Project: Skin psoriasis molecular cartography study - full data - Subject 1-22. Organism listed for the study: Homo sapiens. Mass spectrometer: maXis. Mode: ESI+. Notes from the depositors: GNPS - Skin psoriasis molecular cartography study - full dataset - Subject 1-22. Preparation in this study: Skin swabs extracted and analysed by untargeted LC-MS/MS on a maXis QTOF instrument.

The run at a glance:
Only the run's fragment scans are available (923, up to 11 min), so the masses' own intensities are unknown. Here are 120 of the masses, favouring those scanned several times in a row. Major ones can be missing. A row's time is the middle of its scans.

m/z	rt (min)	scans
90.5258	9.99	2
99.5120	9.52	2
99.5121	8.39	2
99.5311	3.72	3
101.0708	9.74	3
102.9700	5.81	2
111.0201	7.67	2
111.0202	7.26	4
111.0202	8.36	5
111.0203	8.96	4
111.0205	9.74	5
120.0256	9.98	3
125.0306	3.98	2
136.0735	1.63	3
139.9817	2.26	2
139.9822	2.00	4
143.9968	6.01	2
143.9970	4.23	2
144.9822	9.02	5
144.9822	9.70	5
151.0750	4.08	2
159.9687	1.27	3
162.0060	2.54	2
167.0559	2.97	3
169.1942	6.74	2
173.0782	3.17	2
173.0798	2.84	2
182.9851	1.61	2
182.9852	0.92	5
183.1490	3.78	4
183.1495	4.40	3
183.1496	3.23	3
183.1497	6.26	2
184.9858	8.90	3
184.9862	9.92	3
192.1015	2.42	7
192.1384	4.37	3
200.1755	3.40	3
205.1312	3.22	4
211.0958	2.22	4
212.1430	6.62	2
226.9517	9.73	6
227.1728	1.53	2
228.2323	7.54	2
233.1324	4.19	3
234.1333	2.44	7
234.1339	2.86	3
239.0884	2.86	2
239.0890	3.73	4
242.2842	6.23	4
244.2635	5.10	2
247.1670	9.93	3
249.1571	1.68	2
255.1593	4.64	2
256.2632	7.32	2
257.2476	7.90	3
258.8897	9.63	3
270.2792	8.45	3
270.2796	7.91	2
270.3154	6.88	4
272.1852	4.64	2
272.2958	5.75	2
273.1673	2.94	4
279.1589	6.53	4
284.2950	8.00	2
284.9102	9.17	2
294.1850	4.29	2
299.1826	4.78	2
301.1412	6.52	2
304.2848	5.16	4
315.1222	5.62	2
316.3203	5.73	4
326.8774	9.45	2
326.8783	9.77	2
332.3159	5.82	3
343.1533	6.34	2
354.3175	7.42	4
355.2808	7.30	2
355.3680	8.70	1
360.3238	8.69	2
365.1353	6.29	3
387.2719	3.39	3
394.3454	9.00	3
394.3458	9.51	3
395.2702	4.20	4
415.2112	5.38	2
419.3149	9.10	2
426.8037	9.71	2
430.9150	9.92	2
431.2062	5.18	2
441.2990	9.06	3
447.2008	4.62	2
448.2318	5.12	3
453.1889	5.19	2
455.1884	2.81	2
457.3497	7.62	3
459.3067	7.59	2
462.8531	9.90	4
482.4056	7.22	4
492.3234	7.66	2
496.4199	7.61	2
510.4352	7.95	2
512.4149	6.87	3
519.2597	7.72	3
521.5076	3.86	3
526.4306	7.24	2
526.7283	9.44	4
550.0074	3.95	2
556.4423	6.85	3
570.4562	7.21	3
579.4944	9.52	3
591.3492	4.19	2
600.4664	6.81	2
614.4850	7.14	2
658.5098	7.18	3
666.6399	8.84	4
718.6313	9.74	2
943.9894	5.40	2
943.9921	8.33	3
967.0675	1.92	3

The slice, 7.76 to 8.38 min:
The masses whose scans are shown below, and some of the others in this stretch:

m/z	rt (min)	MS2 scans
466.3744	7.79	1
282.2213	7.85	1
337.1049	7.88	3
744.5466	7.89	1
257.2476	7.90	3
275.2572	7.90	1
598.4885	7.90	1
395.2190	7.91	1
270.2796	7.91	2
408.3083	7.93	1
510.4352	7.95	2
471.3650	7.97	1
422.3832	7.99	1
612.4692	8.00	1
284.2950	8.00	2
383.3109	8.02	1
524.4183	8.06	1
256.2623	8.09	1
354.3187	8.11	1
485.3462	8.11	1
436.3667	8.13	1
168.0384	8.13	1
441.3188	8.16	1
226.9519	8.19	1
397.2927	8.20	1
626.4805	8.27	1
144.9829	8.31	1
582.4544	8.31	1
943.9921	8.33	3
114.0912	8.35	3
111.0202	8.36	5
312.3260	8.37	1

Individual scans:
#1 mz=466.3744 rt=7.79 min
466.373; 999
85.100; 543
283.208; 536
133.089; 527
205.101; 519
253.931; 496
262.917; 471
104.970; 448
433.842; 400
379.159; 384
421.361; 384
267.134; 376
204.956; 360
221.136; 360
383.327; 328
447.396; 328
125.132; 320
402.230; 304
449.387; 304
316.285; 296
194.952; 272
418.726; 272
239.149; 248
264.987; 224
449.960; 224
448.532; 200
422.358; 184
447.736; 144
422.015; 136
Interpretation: Unknown.

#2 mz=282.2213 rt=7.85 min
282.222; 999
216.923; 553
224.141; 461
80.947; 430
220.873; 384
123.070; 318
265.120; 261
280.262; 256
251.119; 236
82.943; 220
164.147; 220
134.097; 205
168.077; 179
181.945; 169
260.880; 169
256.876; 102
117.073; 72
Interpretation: Ion formula C20H28N+; adduct and structure open. This scan alone may not settle the call. Much of the strong signal is not assigned to this ion.

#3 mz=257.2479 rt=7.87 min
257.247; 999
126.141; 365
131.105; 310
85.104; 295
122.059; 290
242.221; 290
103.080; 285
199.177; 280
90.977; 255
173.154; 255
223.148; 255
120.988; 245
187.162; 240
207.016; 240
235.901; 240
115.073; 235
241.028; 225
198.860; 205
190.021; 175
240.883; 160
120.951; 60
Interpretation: Ion C16H33O2+, likely [M+H]+ of C16H32O2; structure open. Much of the strong signal is not assigned to this ion.

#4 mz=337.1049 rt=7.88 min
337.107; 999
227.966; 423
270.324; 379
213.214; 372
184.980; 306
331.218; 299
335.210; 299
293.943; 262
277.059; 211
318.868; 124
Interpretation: Ion formula probably C18H18NaO5+. Another ion of the same compound would help confirm this. Much of the strong signal is not assigned to this ion.

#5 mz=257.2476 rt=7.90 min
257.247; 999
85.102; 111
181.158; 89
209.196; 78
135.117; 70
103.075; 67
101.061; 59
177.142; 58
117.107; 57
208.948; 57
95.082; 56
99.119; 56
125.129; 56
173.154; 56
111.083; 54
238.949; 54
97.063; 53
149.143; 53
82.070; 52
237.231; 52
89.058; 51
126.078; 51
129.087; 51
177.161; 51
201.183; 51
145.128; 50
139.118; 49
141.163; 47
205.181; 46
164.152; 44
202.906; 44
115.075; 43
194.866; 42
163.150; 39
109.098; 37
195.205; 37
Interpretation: Ion formula C16H33O2+; adduct and structure open.

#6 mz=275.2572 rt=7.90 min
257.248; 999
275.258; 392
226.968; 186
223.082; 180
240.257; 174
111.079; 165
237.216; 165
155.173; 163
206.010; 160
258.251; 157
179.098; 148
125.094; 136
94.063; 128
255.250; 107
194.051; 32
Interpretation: Ion formula C16H35O3+; adduct and structure open. This scan alone may not settle the call.

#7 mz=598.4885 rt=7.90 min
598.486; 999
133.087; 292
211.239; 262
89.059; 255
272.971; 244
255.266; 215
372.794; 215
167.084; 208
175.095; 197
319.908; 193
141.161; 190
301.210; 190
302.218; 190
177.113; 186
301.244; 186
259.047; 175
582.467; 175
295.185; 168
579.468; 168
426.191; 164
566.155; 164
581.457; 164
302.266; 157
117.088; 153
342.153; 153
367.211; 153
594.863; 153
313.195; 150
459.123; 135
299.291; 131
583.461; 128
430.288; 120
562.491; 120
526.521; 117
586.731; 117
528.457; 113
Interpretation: Ion formula probably C31H68NO9+.

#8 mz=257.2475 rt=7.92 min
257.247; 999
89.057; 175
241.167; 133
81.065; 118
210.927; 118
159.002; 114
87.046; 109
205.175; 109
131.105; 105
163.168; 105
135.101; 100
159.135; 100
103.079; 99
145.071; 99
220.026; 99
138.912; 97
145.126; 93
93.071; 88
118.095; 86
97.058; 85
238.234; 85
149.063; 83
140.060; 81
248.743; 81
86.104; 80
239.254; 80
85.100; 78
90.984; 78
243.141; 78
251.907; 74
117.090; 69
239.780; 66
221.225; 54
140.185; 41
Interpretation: Ion formula probably C16H33O2+.

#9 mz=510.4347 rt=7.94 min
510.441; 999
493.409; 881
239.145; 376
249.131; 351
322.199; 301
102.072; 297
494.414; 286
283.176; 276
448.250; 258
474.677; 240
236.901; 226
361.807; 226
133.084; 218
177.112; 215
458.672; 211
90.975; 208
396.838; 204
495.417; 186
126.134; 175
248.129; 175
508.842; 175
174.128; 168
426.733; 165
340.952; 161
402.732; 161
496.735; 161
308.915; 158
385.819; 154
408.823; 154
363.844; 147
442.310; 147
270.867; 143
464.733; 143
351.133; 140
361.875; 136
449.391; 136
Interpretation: Precursor loses NH3 to 493.409.

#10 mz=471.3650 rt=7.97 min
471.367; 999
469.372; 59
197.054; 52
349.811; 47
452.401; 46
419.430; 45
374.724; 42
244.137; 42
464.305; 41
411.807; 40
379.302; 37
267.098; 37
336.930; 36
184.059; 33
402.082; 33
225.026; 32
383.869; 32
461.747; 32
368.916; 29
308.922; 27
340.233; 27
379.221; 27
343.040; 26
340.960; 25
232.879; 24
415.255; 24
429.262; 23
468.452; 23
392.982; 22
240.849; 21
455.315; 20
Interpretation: Ion formula probably C25H52NaO6+. Another ion of the same compound would help confirm this.

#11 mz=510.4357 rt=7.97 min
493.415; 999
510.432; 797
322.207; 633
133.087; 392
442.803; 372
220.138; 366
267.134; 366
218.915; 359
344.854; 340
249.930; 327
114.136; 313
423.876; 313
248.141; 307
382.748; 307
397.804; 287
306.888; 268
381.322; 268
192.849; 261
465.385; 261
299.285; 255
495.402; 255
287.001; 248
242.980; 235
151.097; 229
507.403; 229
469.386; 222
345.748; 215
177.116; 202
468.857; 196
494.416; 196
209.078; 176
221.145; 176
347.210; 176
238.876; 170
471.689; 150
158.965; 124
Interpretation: Ion formula probably C27H60NO7+. This scan alone may not settle the call. Much of the strong signal is not assigned to this ion.

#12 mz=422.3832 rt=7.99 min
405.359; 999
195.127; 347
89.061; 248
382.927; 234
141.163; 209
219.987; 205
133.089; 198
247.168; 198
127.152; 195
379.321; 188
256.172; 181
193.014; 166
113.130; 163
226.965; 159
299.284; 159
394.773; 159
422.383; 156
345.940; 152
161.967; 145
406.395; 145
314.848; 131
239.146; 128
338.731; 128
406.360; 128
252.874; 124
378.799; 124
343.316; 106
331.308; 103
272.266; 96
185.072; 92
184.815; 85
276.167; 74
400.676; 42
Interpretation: Ion C23H52NO5+, likely [M+NH4]+ of C23H48O5; structure open. Much of the strong signal is not assigned to this ion.

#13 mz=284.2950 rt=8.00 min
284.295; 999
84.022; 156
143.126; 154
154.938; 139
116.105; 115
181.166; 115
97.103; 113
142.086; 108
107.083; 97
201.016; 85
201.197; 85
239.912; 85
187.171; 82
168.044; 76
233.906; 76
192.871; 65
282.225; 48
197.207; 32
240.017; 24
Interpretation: Ion formula probably C18H38NO+.

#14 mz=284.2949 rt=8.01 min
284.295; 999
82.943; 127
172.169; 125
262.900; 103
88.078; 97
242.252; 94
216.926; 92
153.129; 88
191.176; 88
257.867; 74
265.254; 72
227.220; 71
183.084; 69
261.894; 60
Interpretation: Ion C18H38NO+, likely [M+H]+ of C18H37NO; structure open.

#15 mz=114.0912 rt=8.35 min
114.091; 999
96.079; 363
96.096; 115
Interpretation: Ion formula probably C6H12NO+. May be an in-source fragment.

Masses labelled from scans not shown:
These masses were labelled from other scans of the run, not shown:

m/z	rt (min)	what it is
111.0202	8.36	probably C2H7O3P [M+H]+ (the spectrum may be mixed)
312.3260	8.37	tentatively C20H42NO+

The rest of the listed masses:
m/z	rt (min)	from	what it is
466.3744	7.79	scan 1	unlabelled
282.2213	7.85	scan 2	probably C20H28N+ (the spectrum may be mixed)
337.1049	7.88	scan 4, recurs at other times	tentatively C18H18NaO5+ (the spectrum may be mixed) (perhaps background, or a peak's tail)
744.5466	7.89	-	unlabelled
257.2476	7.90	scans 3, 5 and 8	probably C16H32O2 [M+H]+ (the spectrum may be mixed)
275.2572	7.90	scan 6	probably C16H35O3+
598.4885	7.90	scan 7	tentatively C31H68NO9+
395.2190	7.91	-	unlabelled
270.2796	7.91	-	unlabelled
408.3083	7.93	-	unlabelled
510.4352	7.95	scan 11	tentatively C27H60NO7+ (the spectrum may be mixed)
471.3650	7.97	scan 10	tentatively C25H52NaO6+
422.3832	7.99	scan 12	probably C23H48O5 [M+NH4]+ (the spectrum may be mixed)
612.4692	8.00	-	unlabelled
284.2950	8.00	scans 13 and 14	probably C18H37NO [M+H]+
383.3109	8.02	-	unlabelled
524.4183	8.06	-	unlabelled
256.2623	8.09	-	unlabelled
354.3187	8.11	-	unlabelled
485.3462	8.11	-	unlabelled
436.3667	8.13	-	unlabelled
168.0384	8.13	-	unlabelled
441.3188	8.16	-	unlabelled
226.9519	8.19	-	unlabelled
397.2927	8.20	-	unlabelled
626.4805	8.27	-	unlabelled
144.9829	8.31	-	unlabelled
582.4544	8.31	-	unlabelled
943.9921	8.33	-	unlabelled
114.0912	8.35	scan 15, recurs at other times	tentatively C6H12NO+ (perhaps background, or a peak's tail)